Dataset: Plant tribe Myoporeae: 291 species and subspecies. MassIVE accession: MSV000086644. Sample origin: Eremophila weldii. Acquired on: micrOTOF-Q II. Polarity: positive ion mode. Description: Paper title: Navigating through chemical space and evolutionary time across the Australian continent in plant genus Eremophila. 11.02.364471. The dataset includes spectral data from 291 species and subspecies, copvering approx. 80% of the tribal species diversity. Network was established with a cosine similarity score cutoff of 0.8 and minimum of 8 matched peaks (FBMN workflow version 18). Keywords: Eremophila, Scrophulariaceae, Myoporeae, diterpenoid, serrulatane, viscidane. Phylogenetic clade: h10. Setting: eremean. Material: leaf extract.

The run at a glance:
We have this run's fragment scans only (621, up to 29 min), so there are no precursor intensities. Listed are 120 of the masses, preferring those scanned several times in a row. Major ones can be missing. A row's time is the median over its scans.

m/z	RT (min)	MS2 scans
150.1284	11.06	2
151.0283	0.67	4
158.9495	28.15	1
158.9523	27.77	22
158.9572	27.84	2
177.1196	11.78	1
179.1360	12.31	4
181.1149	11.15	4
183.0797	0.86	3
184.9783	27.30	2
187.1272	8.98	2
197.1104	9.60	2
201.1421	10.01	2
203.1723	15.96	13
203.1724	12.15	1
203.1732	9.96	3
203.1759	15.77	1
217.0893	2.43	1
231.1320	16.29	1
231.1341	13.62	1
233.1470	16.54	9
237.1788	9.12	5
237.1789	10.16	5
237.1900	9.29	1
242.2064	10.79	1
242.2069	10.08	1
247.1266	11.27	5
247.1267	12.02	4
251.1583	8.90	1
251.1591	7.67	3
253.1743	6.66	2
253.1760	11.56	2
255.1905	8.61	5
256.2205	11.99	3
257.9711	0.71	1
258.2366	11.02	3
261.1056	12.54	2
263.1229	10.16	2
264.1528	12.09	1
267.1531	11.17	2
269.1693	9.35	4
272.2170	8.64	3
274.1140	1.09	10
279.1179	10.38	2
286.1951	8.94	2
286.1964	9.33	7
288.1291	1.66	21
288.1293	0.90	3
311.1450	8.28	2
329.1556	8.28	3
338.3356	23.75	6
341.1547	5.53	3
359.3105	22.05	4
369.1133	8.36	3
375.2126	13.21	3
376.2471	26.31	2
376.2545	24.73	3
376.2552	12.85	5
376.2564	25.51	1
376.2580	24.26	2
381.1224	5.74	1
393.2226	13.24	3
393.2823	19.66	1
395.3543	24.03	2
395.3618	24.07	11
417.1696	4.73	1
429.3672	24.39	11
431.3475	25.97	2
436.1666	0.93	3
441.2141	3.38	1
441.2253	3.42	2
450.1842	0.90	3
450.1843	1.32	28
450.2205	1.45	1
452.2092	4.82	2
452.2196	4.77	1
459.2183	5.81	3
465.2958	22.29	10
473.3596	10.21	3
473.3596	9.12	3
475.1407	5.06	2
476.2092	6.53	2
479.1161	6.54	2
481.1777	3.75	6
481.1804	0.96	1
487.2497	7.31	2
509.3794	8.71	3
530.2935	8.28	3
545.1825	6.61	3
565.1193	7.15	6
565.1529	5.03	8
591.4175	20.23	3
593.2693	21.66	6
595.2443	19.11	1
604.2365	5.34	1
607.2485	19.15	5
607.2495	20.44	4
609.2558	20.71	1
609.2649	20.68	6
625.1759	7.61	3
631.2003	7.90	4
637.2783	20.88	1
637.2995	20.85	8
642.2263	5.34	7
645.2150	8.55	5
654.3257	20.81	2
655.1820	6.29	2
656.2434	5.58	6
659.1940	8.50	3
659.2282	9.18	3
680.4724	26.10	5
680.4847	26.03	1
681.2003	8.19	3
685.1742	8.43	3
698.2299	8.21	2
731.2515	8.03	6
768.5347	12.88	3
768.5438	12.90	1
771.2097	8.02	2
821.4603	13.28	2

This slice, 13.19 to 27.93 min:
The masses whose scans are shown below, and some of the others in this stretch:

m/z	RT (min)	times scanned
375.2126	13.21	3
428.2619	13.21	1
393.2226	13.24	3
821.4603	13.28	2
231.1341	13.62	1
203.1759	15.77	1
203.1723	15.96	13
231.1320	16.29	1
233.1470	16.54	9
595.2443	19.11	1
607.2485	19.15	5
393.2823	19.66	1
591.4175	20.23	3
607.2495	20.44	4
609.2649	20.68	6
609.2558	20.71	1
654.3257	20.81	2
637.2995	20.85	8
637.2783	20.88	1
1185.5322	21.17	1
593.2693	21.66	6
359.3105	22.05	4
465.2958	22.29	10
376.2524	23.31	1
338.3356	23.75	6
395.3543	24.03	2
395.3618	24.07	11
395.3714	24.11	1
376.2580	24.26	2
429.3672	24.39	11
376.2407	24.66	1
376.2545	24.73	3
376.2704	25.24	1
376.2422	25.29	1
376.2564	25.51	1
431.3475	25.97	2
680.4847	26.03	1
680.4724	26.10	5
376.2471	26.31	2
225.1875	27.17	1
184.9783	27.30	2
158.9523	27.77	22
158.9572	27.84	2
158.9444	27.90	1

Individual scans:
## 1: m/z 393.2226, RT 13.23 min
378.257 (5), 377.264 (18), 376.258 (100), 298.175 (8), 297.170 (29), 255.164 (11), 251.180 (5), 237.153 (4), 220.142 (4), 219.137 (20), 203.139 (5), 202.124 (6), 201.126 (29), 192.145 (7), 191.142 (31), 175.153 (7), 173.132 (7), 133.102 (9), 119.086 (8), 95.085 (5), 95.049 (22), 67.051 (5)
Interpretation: Ion formula probably C22H33O6+. Another ion of the same compound would help confirm this.
Assigned peaks:
95.049 C6H7O+
95.085 C7H11+
119.086 C9H11+
133.102 C10H13+
173.132 C13H17+
191.142 C13H19O+
201.126 C14H17O+ loss of C8H16O5
219.137 C14H19O2+ loss of C8H14O4
251.180 C19H23+
297.170 C16H25O5+ loss of C6H8O

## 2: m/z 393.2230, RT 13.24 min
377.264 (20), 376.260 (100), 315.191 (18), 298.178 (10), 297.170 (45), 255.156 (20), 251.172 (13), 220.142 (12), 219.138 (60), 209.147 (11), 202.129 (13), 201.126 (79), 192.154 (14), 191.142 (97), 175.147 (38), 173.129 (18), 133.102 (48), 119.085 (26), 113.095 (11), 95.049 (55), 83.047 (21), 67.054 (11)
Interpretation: Ion formula probably C22H33O6+. Another ion of the same compound would help confirm this.
Assigned peaks:
67.054 C5H7+
95.049 C6H7O+
113.095 C7H13O+
119.085 C9H11+
133.102 C10H13+
175.147 C13H19+
191.142 C13H19O+
201.126 C14H17O+ loss of C8H16O5
219.138 C14H19O2+ loss of C8H14O4
255.156 C14H23O4+ loss of C8H10O2
297.170 C16H25O5+ loss of C6H8O

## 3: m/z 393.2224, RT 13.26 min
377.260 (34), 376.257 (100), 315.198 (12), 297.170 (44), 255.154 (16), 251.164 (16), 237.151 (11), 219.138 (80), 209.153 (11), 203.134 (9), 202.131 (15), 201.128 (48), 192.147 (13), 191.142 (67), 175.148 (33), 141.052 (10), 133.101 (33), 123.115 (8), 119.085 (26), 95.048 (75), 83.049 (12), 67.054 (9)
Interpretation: Ion formula probably C22H33O6+. Another ion of the same compound would help confirm this.
Assigned peaks:
67.054 C5H7+
83.049 C5H7O+
95.048 C6H7O+
119.085 C9H11+
123.115 C9H15+
133.101 C10H13+
175.148 C13H19+
191.142 C13H19O+
201.128 C14H17O+ loss of C8H16O5
209.153 C13H21O2+ loss of C9H12O4
219.138 C14H19O2+ loss of C8H14O4
237.151 C14H21O3+ loss of C8H12O3
251.164 C15H23O3+ loss of C7H10O3
297.170 C16H25O5+ loss of C6H8O
315.198 C20H27O3+ loss of C2H6O3

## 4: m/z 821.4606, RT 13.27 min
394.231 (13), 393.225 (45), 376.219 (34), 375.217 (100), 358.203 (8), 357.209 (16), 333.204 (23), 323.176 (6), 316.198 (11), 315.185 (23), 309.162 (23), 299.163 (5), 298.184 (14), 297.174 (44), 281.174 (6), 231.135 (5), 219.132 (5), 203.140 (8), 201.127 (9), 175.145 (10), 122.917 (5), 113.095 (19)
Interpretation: Ion formula probably C44H69O14+. A better scan would help confirm this.
Assigned peaks:
113.095 C7H13O+
201.127 C14H17O+
281.174 C16H25O4+
299.163 C19H23O3+
309.162 C24H21+
323.176 C25H23+
333.204 C20H29O4+
375.217 C22H31O5+

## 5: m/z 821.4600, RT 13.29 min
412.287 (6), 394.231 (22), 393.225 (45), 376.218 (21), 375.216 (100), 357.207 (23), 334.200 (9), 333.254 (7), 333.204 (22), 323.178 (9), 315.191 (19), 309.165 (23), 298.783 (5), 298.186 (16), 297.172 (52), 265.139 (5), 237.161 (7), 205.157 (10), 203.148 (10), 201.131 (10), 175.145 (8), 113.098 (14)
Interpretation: Ion formula probably C44H69O14+.
Assigned peaks:
113.098 C7H13O+
205.157 C14H21O+
297.172 C16H25O5+
309.165 C24H21+
323.178 C25H23+
333.204 C20H29O4+
333.254 C25H33+
357.207 C22H29O4+
375.216 C22H31O5+

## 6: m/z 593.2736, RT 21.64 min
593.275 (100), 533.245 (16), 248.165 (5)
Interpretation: Ion formula probably C32H42NaO9+. A better scan would help confirm this.
Assigned peaks:
533.245 C30H38NaO7+ loss of C2H4O2
593.275 precursor

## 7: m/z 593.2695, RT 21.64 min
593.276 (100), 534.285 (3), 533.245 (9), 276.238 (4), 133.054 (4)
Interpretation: Ion formula probably C32H42NaO9+. A better scan would help confirm this.

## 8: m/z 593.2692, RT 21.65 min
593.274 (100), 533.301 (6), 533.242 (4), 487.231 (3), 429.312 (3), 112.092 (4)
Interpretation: Ion formula probably C32H42NaO9+. A better scan would help confirm this.

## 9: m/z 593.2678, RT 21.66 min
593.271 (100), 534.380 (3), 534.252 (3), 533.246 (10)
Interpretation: Ion formula probably C32H42NaO9+. A better scan would help confirm this.
Assigned peaks:
533.246 C30H38NaO7+ loss of C2H4O2
593.271 precursor

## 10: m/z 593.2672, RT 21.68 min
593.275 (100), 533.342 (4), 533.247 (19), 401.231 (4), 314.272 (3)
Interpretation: Ion formula probably C32H42NaO9+. A better scan would help confirm this.
Assigned peaks:
533.247 C30H38NaO7+ loss of C2H4O2
593.275 precursor

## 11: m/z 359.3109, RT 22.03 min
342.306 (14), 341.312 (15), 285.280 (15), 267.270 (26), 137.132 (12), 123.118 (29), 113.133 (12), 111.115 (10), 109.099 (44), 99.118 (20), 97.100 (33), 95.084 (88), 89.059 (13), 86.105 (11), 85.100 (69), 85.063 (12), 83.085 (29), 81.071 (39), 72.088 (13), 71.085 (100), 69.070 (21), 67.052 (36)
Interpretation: Tentatively the lipid MG 18:0 (C21H42O4, [M+H]+).
Assigned peaks:
67.052 C5H7+
69.070 C5H9+
71.085 C5H11+
81.071 C6H9+
83.085 C6H11+
85.063 C5H9O+
85.100 C6H13+
95.084 C7H11+
97.100 C7H13+
99.118 C7H15+
109.099 C8H13+
111.115 C8H15+
113.133 C8H17+
123.118 C9H15+
137.132 C10H17+
267.270 C18H35O+ loss of C3H8O3
285.280 C18H37O2+ loss of C3H6O2

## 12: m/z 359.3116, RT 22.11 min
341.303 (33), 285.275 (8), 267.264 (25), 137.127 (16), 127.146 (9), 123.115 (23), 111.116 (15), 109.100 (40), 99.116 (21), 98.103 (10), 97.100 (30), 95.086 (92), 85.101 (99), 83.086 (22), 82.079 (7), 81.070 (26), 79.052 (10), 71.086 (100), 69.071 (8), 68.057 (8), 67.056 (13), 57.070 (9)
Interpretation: Tentatively the lipid MG 18:0 (C21H42O4, [M+H]+). A better scan would help confirm this.
Assigned peaks:
57.070 C4H9+
67.056 C5H7+
69.071 C5H9+
71.086 C5H11+
81.070 C6H9+
83.086 C6H11+
85.101 C6H13+
95.086 C7H11+
97.100 C7H13+
99.116 C7H15+
109.100 C8H13+
111.116 C8H15+
123.115 C9H15+
341.303 C21H41O3+ loss of H2O

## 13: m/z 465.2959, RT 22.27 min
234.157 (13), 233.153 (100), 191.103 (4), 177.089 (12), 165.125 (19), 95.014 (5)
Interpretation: Ion formula probably C30H41O4+.
Assigned peaks:
95.014 C5H3O2+
165.125 C11H17O+
177.089 C11H13O2+
233.153 C15H21O2+

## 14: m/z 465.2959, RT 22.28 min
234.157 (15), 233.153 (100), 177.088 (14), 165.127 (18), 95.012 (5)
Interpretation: Ion formula probably C30H41O4+.
Assigned peaks:
95.012 C5H3O2+
165.127 C11H17O+
233.153 C15H21O2+

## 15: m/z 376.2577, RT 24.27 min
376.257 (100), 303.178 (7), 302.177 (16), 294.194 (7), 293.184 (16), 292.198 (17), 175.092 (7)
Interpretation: Tentatively CC(C)(C)C(=O)Nc1cc(NC(=O)C(C)(C)C)cc(NC(=O)C(C)(C)C)c1 (C21H33N3O3, [M+H]+). A better scan would help confirm this.
Ranked candidates for C21H33N3O3 [M+H]+:
CC(C)(C)C(=O)Nc1cc(NC(=O)C(C)(C)C)cc(NC(=O)C(C)(C)C)c1 0.70
not listed 0.30
Assigned peaks:
292.198 C16H26N3O2+ loss of C5H8O
293.184 C16H25N2O3+ loss of C5H9N
302.177 C18H24NO3+ loss of C3H10N2
376.257 precursor

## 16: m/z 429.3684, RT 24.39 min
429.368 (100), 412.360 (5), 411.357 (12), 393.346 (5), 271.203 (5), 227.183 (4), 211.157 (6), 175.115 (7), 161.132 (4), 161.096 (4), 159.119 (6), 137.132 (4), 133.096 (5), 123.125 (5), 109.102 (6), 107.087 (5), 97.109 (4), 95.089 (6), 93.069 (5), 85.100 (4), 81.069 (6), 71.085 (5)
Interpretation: Ion formula probably C29H49O2+.

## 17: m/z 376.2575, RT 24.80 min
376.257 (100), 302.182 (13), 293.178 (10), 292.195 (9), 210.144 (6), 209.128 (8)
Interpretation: Ion formula probably C21H34N3O3+. A better scan would help confirm this.
Assigned peaks:
209.128 C11H17N2O2+ loss of C10H17NO
376.257 precursor

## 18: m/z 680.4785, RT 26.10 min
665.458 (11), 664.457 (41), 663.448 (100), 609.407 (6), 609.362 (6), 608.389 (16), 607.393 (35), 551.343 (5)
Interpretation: Ion formula probably C42H67NO4P+. Another ion of the same compound would help confirm this.
Assigned peaks:
607.393 C38H56O4P+ loss of C4H11N
608.389 C37H55NO4P+ loss of C5H12
609.407 C38H58O4P+ loss of C4H9N
663.448 C42H64O4P+ loss of NH3

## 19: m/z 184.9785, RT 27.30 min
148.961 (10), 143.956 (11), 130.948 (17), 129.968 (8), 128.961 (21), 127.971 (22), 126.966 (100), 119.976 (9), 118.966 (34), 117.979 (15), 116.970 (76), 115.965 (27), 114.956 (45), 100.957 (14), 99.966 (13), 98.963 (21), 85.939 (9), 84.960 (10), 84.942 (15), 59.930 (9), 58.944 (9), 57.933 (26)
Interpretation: Likely inorganic or metal-containing ion.

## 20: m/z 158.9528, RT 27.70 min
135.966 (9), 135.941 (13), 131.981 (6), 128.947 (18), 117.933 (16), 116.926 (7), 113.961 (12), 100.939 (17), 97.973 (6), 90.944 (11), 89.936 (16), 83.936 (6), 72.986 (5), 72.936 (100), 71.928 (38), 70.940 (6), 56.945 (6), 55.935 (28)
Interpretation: Likely inorganic or metal-containing ion.

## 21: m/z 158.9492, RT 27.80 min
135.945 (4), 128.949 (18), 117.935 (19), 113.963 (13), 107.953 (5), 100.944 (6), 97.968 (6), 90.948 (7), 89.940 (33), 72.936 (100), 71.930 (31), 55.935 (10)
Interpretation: Likely inorganic or metal-containing ion.

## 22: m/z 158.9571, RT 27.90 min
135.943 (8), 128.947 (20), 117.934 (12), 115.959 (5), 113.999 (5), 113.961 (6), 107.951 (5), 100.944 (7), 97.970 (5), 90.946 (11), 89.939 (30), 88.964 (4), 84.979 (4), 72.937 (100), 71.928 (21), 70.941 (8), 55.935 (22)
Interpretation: Likely inorganic or metal-containing ion.

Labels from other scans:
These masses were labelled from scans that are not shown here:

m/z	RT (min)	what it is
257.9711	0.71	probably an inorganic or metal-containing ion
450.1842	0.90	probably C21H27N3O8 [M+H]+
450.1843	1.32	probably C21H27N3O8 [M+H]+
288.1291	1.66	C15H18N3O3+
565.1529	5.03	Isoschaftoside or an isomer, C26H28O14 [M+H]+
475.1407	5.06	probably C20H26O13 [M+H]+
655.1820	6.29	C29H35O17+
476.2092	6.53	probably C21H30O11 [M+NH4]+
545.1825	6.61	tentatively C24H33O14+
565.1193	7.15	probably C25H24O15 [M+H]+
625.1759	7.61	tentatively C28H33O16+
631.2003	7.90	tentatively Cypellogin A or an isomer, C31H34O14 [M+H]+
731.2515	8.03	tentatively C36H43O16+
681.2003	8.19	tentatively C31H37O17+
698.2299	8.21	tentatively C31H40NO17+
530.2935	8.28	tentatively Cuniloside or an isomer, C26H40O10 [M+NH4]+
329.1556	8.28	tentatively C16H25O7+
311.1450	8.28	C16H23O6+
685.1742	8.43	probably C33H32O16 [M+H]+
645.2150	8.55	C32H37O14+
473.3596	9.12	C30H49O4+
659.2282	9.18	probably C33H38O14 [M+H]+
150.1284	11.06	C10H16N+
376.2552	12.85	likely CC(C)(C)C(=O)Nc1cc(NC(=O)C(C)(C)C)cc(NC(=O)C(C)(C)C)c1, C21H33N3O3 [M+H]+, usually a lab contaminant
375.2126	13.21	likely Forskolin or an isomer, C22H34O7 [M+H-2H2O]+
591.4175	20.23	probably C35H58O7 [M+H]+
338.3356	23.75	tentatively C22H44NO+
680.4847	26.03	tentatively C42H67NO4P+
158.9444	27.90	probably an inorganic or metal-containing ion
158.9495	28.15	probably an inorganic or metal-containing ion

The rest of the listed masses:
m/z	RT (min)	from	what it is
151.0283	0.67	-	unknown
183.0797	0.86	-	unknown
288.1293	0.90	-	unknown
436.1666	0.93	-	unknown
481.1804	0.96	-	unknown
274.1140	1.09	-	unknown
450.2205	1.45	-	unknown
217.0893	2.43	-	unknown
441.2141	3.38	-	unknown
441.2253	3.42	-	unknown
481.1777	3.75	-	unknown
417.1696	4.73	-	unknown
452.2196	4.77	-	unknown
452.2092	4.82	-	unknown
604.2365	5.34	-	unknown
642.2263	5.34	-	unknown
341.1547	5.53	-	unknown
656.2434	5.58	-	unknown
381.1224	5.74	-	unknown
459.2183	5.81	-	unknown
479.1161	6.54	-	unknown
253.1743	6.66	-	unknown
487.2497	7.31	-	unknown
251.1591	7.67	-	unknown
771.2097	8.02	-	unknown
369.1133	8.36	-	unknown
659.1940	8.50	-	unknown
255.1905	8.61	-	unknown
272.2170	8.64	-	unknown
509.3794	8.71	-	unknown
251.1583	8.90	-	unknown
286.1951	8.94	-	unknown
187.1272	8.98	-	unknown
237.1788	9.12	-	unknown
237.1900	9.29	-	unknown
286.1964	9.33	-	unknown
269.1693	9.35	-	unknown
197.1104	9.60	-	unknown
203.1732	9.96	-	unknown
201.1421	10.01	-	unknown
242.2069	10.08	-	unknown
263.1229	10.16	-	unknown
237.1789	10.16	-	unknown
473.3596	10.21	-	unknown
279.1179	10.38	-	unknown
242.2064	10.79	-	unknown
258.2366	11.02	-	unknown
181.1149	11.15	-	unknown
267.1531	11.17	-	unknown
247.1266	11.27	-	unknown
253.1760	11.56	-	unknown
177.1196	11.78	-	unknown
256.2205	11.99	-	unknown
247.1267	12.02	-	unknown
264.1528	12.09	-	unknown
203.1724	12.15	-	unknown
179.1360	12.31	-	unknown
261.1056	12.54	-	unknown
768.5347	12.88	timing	probably [2M+NH4]+ of the molecule that gives 376.2552 (C21H33N3O3), usually a lab contaminant
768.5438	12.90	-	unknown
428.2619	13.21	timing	probably [M+NH4]+ of the molecule that gives 375.2126 (likely Forskolin or an isomer)
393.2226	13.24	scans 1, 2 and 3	tentatively C22H33O6+
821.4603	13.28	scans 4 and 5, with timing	probably [2M+H]+ of the molecule that gives 375.2126 (likely Forskolin or an isomer)
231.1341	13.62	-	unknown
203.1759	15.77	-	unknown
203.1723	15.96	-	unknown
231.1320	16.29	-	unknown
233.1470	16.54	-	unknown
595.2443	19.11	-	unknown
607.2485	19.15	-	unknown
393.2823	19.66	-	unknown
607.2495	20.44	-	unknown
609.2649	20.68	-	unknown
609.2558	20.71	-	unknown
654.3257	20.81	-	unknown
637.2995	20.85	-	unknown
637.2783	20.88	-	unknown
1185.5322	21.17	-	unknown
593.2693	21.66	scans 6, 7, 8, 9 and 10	tentatively C32H42NaO9+
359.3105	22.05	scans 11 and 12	tentatively MG 18:0, C21H42O4 [M+H]+
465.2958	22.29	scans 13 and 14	tentatively C30H41O4+
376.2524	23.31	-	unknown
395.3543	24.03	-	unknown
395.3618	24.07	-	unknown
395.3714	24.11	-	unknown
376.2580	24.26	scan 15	tentatively CC(C)(C)C(=O)Nc1cc(NC(=O)C(C)(C)C)cc(NC(=O)C(C)(C)C)c1, C21H33N3O3 [M+H]+, usually a lab contaminant
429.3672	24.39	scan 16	tentatively C29H49O2+
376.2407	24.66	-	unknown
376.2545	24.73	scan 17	tentatively C21H34N3O3+
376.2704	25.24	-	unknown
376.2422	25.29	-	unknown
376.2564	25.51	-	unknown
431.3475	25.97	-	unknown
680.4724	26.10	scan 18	tentatively C42H67NO4P+
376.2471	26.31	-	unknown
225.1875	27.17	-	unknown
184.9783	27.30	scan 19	probably an inorganic or metal-containing ion
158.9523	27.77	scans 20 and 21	probably an inorganic or metal-containing ion
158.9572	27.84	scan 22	probably an inorganic or metal-containing ion

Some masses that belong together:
- At 12.85 min, 2 masses probably come from one molecule, likely CC(C)(C)C(=O)Nc1cc(NC(=O)C(C)(C)C)cc(NC(=O)C(C)(C)C)c1 (C21H33N3O3), usually a lab contaminant: 376.2552 [M+H]+ and 768.5347 [2M+NH4]+.
- At 13.21 min, 3 masses probably come from one molecule, likely Forskolin or an isomer (C22H34O7): 375.2126 [M+H-2H2O]+, 428.2619 [M+NH4]+ and 821.4603 [2M+H]+.